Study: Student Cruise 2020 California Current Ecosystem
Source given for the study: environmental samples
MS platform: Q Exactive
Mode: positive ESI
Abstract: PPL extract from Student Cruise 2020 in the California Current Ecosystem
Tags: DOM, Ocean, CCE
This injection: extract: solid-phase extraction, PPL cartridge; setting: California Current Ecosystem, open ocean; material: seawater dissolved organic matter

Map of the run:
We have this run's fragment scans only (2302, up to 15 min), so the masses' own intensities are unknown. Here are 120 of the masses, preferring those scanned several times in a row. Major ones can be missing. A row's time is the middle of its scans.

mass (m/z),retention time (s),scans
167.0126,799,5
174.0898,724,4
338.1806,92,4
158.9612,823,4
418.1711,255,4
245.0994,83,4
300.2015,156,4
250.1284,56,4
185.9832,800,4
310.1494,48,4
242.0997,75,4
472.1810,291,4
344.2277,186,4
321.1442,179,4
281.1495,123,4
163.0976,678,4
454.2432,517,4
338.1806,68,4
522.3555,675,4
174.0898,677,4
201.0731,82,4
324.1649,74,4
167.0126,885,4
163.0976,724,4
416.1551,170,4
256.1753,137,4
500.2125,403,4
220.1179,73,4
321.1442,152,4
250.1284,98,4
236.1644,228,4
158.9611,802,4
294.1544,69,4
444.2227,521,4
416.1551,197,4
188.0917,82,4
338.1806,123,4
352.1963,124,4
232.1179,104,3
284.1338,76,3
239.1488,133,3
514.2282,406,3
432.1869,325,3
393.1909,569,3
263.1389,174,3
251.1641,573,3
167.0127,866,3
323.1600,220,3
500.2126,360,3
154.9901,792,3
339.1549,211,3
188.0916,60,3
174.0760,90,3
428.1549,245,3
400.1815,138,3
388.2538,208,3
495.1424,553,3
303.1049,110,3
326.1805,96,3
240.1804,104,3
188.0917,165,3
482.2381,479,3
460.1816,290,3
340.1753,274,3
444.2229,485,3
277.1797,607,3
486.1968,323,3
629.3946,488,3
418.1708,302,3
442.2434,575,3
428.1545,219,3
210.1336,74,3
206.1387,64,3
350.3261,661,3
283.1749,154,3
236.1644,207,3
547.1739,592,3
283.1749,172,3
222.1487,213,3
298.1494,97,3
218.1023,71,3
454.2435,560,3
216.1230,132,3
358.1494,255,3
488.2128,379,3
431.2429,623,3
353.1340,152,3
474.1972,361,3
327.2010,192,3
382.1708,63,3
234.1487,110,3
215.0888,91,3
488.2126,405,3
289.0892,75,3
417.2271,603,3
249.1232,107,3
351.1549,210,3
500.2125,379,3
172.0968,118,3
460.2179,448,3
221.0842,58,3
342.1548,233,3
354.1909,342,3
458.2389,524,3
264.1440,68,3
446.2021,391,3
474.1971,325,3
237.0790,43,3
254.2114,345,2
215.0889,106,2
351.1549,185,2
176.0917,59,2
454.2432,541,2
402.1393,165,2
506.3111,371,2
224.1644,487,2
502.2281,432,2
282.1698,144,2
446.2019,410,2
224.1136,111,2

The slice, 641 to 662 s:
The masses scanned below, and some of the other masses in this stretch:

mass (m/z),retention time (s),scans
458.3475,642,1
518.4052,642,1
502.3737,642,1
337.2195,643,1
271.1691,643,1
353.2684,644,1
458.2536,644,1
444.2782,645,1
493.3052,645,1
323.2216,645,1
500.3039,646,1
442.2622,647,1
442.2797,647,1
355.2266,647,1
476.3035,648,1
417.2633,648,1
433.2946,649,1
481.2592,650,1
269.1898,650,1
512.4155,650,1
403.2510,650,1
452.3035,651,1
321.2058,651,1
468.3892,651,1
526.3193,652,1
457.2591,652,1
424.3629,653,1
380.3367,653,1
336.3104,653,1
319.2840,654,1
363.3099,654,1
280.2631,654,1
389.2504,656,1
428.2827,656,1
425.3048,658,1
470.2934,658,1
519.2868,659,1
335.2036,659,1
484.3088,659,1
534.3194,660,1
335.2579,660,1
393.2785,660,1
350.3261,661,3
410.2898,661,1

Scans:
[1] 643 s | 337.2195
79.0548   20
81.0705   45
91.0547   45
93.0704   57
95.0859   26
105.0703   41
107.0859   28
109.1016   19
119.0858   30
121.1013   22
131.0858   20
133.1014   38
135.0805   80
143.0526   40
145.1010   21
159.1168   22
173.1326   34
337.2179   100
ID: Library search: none. Formula candidates: C20H33O2S+, score 0.88. If C20H33O2S+: fragments: 173.1326 C13H17+, 159.1168 C12H15+, 145.1010 C11H13+, 143.0526 C7H11OS+, 135.0805 C9H11O+, 133.1014 C10H13+, 131.0858 C10H11+, 121.1013 C9H13+, 119.0858 C9H11+, 109.1016 C8H13+, 107.0859 C8H11+, 105.0703 C8H9+, 95.0859 C7H11+, 93.0704 C7H9+, 91.0547 C7H7+, 81.0705 C6H9+, 79.0548 C6H7+.

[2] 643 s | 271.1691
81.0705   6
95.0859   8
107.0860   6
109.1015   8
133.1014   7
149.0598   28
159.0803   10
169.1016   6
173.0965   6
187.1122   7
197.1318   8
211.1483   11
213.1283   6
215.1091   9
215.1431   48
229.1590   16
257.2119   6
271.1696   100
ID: The ion is C18H23O2+.
Peaks: 271.1696 C18H23O2+ precursor; 229.1590 C16H21O+ (C2H2O lost); 215.1431 C15H19O+ (C3H4O lost); 213.1283 C15H17O+ (C3H6O lost); 211.1483 C16H19+ (C2H4O2 lost); 187.1122 C13H15O+ (C5H8O lost); 173.0965 C12H13O+ (C6H10O lost); 169.1016 C13H13+; 159.0803 C11H11O+; 149.0598 C9H9O2+; 133.1014 C10H13+; 109.1015 C8H13+; 107.0860 C8H11+; 95.0859 C7H11+; 81.0705 C6H9+

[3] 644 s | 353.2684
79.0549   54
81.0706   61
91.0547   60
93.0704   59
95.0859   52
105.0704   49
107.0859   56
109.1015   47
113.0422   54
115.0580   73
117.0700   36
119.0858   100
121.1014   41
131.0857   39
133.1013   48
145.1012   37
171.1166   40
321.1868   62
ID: Likely formula C21H36O4 ([M+H]+, ion C21H37O4+).
Peaks: 171.1166 C13H15+; 145.1012 C11H13+; 133.1013 C10H13+; 131.0857 C10H11+; 121.1014 C9H13+; 119.0858 C9H11+; 117.0700 C9H9+; 109.1015 C8H13+; 107.0859 C8H11+; 105.0704 C8H9+; 95.0859 C7H11+; 93.0704 C7H9+; 91.0547 C7H7+; 81.0706 C6H9+; 79.0549 C6H7+

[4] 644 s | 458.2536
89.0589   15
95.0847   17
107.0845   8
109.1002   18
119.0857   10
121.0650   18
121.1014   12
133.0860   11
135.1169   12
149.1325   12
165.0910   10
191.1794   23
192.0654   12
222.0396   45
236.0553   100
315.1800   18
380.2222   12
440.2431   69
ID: The ion is C26H36NO6+.
Peaks: 440.2431 C26H34NO5+ (H2O lost); 380.2222 C24H30NO3+ (C2H6O3 lost); 315.1800 C16H27O6+; 236.0553 C11H10NO5+; 222.0396 C10H8NO5+; 192.0654 C10H10NO3+; 191.1794 C14H23+; 165.0910 C10H13O2+; 149.1325 C11H17+; 135.1169 C10H15+; 121.1014 C9H13+; 121.0650 C8H9O+; 119.0857 C9H11+

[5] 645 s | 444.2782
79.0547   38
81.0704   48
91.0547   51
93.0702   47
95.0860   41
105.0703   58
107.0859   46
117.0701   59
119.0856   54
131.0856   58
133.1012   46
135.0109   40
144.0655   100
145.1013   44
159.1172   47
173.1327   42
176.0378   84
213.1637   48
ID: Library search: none. Formula candidates: C23H42NO5S+, score 0.78. If right, neutral C23H41NO5S, [M+H]+. If C23H42NO5S+: assigned ions: 213.1637 C16H21+, 176.0378 C6H10NO3S+, 173.1327 C13H17+, 159.1172 C12H15+, 145.1013 C11H13+, 144.0655 C6H10NO3+, 135.0109 C4H7O3S+, 133.1012 C10H13+, 131.0856 C10H11+, 119.0856 C9H11+, 117.0701 C9H9+, 107.0859 C8H11+, 105.0703 C8H9+, 95.0860 C7H11+, 93.0702 C7H9+, 91.0547 C7H7+, 81.0704 C6H9+, 79.0547 C6H7+.

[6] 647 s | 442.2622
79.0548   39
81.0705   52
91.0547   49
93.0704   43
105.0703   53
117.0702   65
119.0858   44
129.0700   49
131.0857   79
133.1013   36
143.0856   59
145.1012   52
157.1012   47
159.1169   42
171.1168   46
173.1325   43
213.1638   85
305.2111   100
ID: Likely formula C23H36O5S ([M+NH4]+, ion C23H40NO5S+).
Peaks: 305.2111 C19H29O3+; 213.1638 C16H21+; 173.1325 C13H17+; 171.1168 C13H15+; 159.1169 C12H15+; 157.1012 C12H13+; 145.1012 C11H13+; 143.0856 C11H11+; 133.1013 C10H13+; 131.0857 C10H11+; 129.0700 C10H9+; 119.0858 C9H11+; 117.0702 C9H9+; 105.0703 C8H9+; 93.0704 C7H9+; 91.0547 C7H7+; 81.0705 C6H9+; 79.0548 C6H7+

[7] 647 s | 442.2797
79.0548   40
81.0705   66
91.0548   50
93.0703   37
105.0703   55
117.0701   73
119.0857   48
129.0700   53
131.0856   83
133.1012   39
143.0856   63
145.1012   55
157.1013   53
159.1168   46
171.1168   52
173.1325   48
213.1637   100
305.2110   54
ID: Likely formula C23H36O7 ([M+NH4]+, ion C23H40NO7+).
Peaks: 305.2110 C19H29O3+; 213.1637 C16H21+; 173.1325 C13H17+; 171.1168 C13H15+; 159.1168 C12H15+; 157.1013 C12H13+; 145.1012 C11H13+; 143.0856 C11H11+; 133.1012 C10H13+; 131.0856 C10H11+; 129.0700 C10H9+; 119.0857 C9H11+; 117.0701 C9H9+; 105.0703 C8H9+; 93.0703 C7H9+; 91.0548 C7H7+; 81.0705 C6H9+; 79.0548 C6H7+

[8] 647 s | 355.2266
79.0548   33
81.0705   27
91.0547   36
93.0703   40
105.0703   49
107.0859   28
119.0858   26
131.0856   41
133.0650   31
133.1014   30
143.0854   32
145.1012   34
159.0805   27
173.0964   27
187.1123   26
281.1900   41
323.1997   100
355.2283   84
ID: The ion is C23H31O3+.
Peaks: 355.2283 C23H31O3+ precursor; 281.1900 C20H25O+ (C3H6O2 lost); 187.1123 C13H15O+; 173.0964 C12H13O+; 159.0805 C11H11O+; 145.1012 C11H13+; 143.0854 C11H11+; 133.1014 C10H13+; 133.0650 C9H9O+; 131.0856 C10H11+; 119.0858 C9H11+; 107.0859 C8H11+; 105.0703 C8H9+; 93.0703 C7H9+; 91.0547 C7H7+; 81.0705 C6H9+; 79.0548 C6H7+

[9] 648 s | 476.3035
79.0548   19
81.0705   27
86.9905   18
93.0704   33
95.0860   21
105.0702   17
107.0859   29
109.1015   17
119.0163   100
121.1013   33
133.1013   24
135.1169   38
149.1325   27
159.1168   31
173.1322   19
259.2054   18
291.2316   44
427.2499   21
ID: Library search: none. Formula: undetermined. Fragments with one fitting formula: 159.1168 C12H15+, 149.1325 C11H17+, 135.1169 C10H15+, 133.1013 C10H13+, 121.1013 C9H13+, 109.1015 C8H13+, 107.0859 C8H11+, 105.0702 C8H9+, 95.0860 C7H11+, 93.0704 C7H9+, 81.0705 C6H9+, 79.0548 C6H7+.

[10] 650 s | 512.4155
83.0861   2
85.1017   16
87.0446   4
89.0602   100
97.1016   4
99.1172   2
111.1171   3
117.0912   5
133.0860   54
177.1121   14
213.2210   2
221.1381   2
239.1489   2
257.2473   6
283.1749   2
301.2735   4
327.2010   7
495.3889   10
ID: [M+NH4]+ of C26H54O8; probably Dodecylheptaglycol, CCCCCCCCCCCCOCCOCCOCCOCCOCCOCCOCCO or a near isomer.
Peaks: 495.3889 C26H55O8+ (NH3 lost); 257.2473 C16H33O2+; 177.1121 C8H17O4+; 133.0860 C6H13O3+; 117.0912 C6H13O2+; 97.1016 C7H13+; 89.0602 C4H9O2+; 87.0446 C4H7O2+; 85.1017 C6H13+

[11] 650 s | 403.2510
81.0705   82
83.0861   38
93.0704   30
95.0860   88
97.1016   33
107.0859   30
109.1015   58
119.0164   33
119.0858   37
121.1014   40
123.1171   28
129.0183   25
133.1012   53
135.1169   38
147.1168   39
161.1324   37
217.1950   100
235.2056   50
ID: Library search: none. Formula candidates: C21H39O5S+, score 0.42; C24H36ClN2O+, score 0.10. Fragments with one fitting formula: 161.1324 C12H17+, 147.1168 C11H15+, 135.1169 C10H15+, 133.1012 C10H13+, 123.1171 C9H15+, 121.1014 C9H13+, 119.0858 C9H11+, 109.1015 C8H13+, 107.0859 C8H11+, 97.1016 C7H13+, 95.0860 C7H11+, 93.0704 C7H9+, 83.0861 C6H11+, 81.0705 C6H9+.

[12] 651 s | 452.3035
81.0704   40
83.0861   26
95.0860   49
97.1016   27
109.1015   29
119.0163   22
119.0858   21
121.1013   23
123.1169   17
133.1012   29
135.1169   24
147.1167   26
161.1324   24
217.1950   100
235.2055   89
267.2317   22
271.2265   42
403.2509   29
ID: Likely formula C22H42O6S ([M+NH4]+, ion C22H46NO6S+).
Peaks: 267.2317 C17H31O2+; 235.2055 C16H27O+; 217.1950 C16H25+; 161.1324 C12H17+; 147.1167 C11H15+; 135.1169 C10H15+; 133.1012 C10H13+; 123.1169 C9H15+; 121.1013 C9H13+; 119.0858 C9H11+; 119.0163 C4H7O2S+; 109.1015 C8H13+; 97.1016 C7H13+; 95.0860 C7H11+; 83.0861 C6H11+; 81.0704 C6H9+

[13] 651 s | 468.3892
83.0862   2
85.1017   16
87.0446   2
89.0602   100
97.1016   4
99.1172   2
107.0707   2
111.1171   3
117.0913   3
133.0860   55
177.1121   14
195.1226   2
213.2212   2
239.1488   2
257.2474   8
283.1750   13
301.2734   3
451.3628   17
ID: Likely formula C24H50O7 ([M+NH4]+, ion C24H54NO7+).
Structure candidates for C24H50O7 [M+NH4]+, most likely first: Hexaethylene glycol monododecyl ether, CCCCCCCCCCCCOCCOCCOCCOCCOCCOCCO, p=0.38; CCCCCCCCCCC(C)OCCOCCOCCOCCOCCOCCO (in silico), p=0.05; other, p=0.57
Peaks: 451.3628 C24H51O7+ (NH3 lost); 283.1750 C12H27O7+; 257.2474 C16H33O2+; 85.1017 C6H13+

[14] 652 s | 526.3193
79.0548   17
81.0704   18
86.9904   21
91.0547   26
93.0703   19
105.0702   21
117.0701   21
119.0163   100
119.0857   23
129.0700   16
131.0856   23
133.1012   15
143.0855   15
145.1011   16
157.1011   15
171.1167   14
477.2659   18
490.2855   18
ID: Tentative composition C28H48NO6S+.
Peaks: 171.1167 C13H15+; 157.1011 C12H13+; 145.1011 C11H13+; 143.0855 C11H11+; 133.1012 C10H13+; 131.0856 C10H11+; 129.0700 C10H9+; 119.0857 C9H11+; 119.0163 C4H7O2S+; 117.0701 C9H9+; 105.0702 C8H9+; 93.0703 C7H9+; 91.0547 C7H7+; 86.9904 C3H3OS+; 81.0704 C6H9+; 79.0548 C6H7+

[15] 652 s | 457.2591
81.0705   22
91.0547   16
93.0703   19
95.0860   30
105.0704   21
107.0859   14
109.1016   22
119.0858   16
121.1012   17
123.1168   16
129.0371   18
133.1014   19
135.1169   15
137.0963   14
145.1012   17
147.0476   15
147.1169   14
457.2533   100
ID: Appears at about the same time as scan 12, and together they fit one molecule, C22H42O6S, as [M+NH4]+ there and [M+Na]+ here. From this scan alone: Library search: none. Formula candidates: C27H37O6+, score 0.55; C28H33N4O2+, score 0.16. If C27H37O6+: fragments: 147.1169 C11H15+, 145.1012 C11H13+, 137.0963 C9H13O+, 135.1169 C10H15+, 133.1014 C10H13+, 123.1168 C9H15+, 121.1012 C9H13+, 119.0858 C9H11+, 109.1016 C8H13+, 107.0859 C8H11+, 105.0704 C8H9+, 95.0860 C7H11+, 93.0703 C7H9+, 91.0547 C7H7+, 81.0705 C6H9+.

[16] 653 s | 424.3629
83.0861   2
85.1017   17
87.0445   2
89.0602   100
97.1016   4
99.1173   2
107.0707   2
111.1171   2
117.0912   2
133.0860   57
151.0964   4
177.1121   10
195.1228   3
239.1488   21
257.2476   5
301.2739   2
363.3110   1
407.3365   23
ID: [M+NH4]+ of C22H46O6; probably Laureth-5, CCCCCCCCCCCCOCCOCCOCCOCCOCCO or a near isomer.
Peaks: 407.3365 C22H47O6+ (NH3 lost); 239.1488 C10H23O6+; 151.0964 C6H15O4+; 85.1017 C6H13+

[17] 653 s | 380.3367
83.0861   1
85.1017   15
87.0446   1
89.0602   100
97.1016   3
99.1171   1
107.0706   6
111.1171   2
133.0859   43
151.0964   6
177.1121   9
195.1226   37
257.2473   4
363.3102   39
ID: [M+NH4]+ of C20H42O5; probably 3,6,9,12-Tetraoxatetracosan-1-ol, CCCCCCCCCCCCOCCOCCOCCOCCO or a near isomer.
Peaks: 195.1226 C8H19O5+; 151.0964 C6H15O4+; 107.0706 C4H11O3+; 85.1017 C6H13+

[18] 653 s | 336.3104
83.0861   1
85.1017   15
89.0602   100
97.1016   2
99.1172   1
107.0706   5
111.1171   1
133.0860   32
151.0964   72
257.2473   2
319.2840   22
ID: [M+NH4]+ of C18H38O4; probably Triethylene Glycol Monododecyl Ether, CCCCCCCCCCCCOCCOCCOCCO or a near isomer.
Peaks: 151.0964 C6H15O4+; 107.0706 C4H11O3+; 85.1017 C6H13+

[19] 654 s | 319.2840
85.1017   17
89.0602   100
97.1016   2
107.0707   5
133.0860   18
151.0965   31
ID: Elutes with scan 18, and together they fit one molecule, C18H38O4, as [M+NH4]+ there and [M+H]+ here. Neutral formula C18H38O4 ([M+H]+); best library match Triethylene Glycol Monododecyl Ether, SMILES CCCCCCCCCCCCOCCOCCOCCO. Chain, branch and double-bond positions are not determined.
Peaks: 151.0965 C6H15O4+; 107.0707 C4H11O3+; 97.1016 C7H13+; 85.1017 C6H13+

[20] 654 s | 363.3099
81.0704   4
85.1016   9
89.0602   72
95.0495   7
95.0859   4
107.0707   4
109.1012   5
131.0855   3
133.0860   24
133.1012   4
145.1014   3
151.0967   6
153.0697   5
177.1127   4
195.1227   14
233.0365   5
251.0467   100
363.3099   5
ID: Elutes with scan 17, and together they fit one molecule, C20H42O5, as [M+NH4]+ there and [M+H]+ here. So this ion is probably C20H43O5+.
Peaks: 363.3099 C20H43O5+ precursor; 195.1227 C8H19O5+; 151.0967 C6H15O4+; 109.1012 C8H13+; 107.0707 C4H11O3+; 95.0859 C7H11+; 95.0495 C6H7O+; 85.1016 C6H13+

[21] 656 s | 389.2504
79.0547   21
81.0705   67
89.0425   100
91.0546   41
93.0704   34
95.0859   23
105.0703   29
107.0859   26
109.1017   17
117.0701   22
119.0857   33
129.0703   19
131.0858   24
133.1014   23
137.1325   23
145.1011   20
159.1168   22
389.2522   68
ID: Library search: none. Formula candidates: C24H37O2S+, score 0.10. Fragments with one fitting formula: 159.1168 C12H15+, 145.1011 C11H13+, 137.1325 C10H17+, 133.1014 C10H13+, 131.0858 C10H11+, 129.0703 C10H9+, 119.0857 C9H11+, 117.0701 C9H9+, 109.1017 C8H13+, 107.0859 C8H11+, 105.0703 C8H9+, 95.0859 C7H11+, 93.0704 C7H9+, 91.0546 C7H7+, 81.0705 C6H9+, 79.0547 C6H7+. Commonly read as 91.0546 (benzyl or tropylium), though other structures fit.

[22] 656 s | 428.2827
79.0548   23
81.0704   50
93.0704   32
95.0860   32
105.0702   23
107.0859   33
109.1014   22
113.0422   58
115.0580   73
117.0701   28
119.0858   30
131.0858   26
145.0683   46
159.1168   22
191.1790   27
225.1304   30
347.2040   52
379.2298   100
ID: Likely formula C23H38O4S ([M+NH4]+, ion C23H42NO4S+).
Peaks: 347.2040 C21H31O2S+; 191.1790 C14H23+; 159.1168 C12H15+; 145.0683 C7H13OS+; 131.0858 C10H11+; 119.0858 C9H11+; 117.0701 C9H9+; 115.0580 C6H11S+; 113.0422 C6H9S+; 109.1014 C8H13+; 107.0859 C8H11+; 105.0702 C8H9+; 95.0860 C7H11+; 93.0704 C7H9+; 81.0704 C6H9+; 79.0548 C6H7+

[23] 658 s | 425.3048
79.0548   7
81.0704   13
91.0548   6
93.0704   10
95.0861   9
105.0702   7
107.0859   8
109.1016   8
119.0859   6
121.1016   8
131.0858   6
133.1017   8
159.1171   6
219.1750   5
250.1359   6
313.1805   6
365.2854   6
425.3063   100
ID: The ion is C28H41O3+.
Peaks: 425.3063 C28H41O3+ precursor; 365.2854 C26H37O+ (C2H4O2 lost); 313.1805 C20H25O3+; 250.1359 C18H18O+•; 219.1750 C15H23O+; 159.1171 C12H15+; 133.1017 C10H13+; 131.0858 C10H11+; 121.1016 C9H13+; 119.0859 C9H11+; 109.1016 C8H13+; 107.0859 C8H11+; 105.0702 C8H9+; 95.0861 C7H11+; 93.0704 C7H9+; 91.0548 C7H7+; 81.0704 C6H9+; 79.0548 C6H7+

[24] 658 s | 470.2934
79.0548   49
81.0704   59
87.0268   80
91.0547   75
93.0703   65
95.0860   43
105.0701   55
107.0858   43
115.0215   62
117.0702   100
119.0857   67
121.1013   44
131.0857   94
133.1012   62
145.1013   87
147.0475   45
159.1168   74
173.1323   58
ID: Tentative composition C25H44NO5S+.
Peaks: 173.1323 C13H17+; 159.1168 C12H15+; 147.0475 C6H11O2S+; 145.1013 C11H13+; 133.1012 C10H13+; 131.0857 C10H11+; 121.1013 C9H13+; 119.0857 C9H11+; 117.0702 C9H9+; 115.0215 C5H7OS+; 107.0858 C8H11+; 105.0701 C8H9+; 95.0860 C7H11+; 93.0703 C7H9+; 91.0547 C7H7+; 87.0268 C4H7S+; 81.0704 C6H9+; 79.0548 C6H7+

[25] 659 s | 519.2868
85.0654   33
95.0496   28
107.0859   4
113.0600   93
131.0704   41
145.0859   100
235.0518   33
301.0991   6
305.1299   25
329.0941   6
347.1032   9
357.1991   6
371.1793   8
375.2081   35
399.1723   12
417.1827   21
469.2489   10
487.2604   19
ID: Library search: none. Formula: undetermined. Fragments with one fitting formula: 145.0859 C7H13O3+, 131.0704 C6H11O3+, 113.0600 C6H9O2+, 95.0496 C6H7O+, 85.0654 C5H9O+.

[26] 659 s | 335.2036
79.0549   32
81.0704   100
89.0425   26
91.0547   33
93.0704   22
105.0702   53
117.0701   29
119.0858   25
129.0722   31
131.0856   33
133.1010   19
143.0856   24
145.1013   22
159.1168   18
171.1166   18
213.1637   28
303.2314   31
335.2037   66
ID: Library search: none. Formula candidates: C20H31O2S+, score 0.30. Fragments with one fitting formula: 159.1168 C12H15+, 145.1013 C11H13+, 143.0856 C11H11+, 133.1010 C10H13+, 131.0856 C10H11+, 119.0858 C9H11+, 117.0701 C9H9+, 105.0702 C8H9+, 93.0704 C7H9+, 91.0547 C7H7+, 81.0704 C6H9+, 79.0549 C6H7+. Commonly read as 91.0547 (benzyl or tropylium), though other structures fit.

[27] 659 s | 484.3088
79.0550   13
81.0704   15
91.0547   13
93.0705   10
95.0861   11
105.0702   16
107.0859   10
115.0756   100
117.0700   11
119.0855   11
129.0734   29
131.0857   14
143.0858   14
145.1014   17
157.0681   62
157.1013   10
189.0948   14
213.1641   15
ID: Tentative composition C26H46NO5S+.
Peaks: 213.1641 C16H21+; 189.0948 C9H17O2S+; 157.1013 C12H13+; 157.0681 C8H13OS+; 145.1014 C11H13+; 143.0858 C11H11+; 131.0857 C10H11+; 129.0734 C7H13S+; 119.0855 C9H11+; 117.0700 C9H9+; 115.0756 C6H11O2+; 107.0859 C8H11+; 105.0702 C8H9+; 95.0861 C7H11+; 93.0705 C7H9+; 91.0547 C7H7+; 81.0704 C6H9+; 79.0550 C6H7+

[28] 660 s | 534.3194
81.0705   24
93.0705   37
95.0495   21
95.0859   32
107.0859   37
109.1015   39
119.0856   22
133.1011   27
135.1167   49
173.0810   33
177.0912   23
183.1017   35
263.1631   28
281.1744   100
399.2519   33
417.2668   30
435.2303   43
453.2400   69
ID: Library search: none. Formula: undetermined. Fragments with one fitting formula: 135.1167 C10H15+, 133.1011 C10H13+, 119.0856 C9H11+, 109.1015 C8H13+, 107.0859 C8H11+, 95.0859 C7H11+, 95.0495 C6H7O+, 93.0705 C7H9+, 81.0705 C6H9+.

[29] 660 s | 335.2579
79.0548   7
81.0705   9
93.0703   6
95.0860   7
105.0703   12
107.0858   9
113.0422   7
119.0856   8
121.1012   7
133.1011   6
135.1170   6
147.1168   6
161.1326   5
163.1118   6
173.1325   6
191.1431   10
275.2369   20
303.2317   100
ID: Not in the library, but it fragments like 6-Oxocativic acid (CC1=CC(=O)C2C(C)(C)CCCC2(C)C1CCC(C)CC(=O)O) offset by +14.0157 = +CH2. Formula C21H34O3, [M+H]+. The formula is firmer than the structure.
Peaks: 303.2317 C20H31O2+ (CH4O lost); 275.2369 C19H31O+ (C2H4O2 lost); 191.1431 C13H19O+; 173.1325 C13H17+; 163.1118 C11H15O+; 161.1326 C12H17+; 147.1168 C11H15+; 135.1170 C10H15+; 133.1011 C10H13+; 121.1012 C9H13+; 119.0856 C9H11+; 107.0858 C8H11+; 105.0703 C8H9+; 95.0860 C7H11+; 93.0703 C7H9+; 81.0705 C6H9+; 79.0548 C6H7+

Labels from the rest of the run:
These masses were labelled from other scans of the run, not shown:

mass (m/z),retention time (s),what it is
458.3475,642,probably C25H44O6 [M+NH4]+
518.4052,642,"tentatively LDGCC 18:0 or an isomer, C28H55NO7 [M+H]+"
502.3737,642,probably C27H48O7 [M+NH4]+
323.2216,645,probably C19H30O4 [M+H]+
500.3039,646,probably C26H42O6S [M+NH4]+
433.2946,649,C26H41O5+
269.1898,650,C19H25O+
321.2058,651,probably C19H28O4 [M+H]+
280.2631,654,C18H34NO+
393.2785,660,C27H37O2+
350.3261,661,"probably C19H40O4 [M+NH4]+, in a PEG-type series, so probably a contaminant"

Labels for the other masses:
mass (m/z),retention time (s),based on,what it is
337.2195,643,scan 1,not assigned
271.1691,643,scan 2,C18H23O2+
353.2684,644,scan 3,probably C21H36O4 [M+H]+
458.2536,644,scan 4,C26H36NO6+
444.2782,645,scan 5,not assigned
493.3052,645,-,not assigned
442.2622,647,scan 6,probably C23H36O5S [M+NH4]+
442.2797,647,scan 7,probably C23H36O7 [M+NH4]+
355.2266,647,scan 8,C23H31O3+
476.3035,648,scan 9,not assigned
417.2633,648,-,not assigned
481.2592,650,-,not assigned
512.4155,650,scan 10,"likely Dodecylheptaglycol or an isomer, C26H54O8 [M+NH4]+, usually a lab contaminant"
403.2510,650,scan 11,not assigned
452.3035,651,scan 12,probably C22H42O6S [M+NH4]+
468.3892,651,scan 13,"probably C24H50O7 [M+NH4]+, in a PEG-type series, so probably a contaminant"
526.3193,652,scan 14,tentatively C28H48NO6S+
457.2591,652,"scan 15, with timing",probably [M+Na]+ of the molecule that gives 452.3035 (C22H42O6S)
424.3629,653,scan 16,"likely Laureth-5 or an isomer, C22H46O6 [M+NH4]+, usually a lab contaminant"
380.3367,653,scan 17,"likely 3,6,9,12-Tetraoxatetracosan-1-ol or an isomer, C20H42O5 [M+NH4]+, usually a lab contaminant"
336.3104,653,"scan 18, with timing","probably [M+NH4]+ of the molecule that gives 319.2840 (putatively Triethylene Glycol Monododecyl Ether or an isomer), usually a lab contaminant"
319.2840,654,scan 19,"putatively Triethylene Glycol Monododecyl Ether or an isomer, C18H38O4 [M+H]+, usually a lab contaminant"
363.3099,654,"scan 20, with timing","probably [M+H]+ of the molecule that gives 380.3367 (likely 3,6,9,12-Tetraoxatetracosan-1-ol or an isomer), usually a lab contaminant"
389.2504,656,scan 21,not assigned
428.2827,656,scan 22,probably C23H38O4S [M+NH4]+
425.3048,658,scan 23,C28H41O3+
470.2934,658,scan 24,tentatively C25H44NO5S+
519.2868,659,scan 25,not assigned
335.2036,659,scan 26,not assigned
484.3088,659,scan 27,tentatively C26H46NO5S+
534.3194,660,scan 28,not assigned
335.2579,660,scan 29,probably C21H34O3 [M+H]+
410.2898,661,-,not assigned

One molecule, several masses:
- At 651 s, 2 masses probably come from one molecule, C22H42O6S: 452.3035 [M+NH4]+ and 457.2591 [M+Na]+.
- At 653 s, 2 masses probably come from one molecule, likely 3,6,9,12-Tetraoxatetracosan-1-ol or an isomer (C20H42O5), usually a lab contaminant: 380.3367 [M+NH4]+ and 363.3099 [M+H]+.
- At 654 s, 2 masses probably come from one molecule, putatively Triethylene Glycol Monododecyl Ether or an isomer (C18H38O4), usually a lab contaminant: 319.2840 [M+H]+ and 336.3104 [M+NH4]+.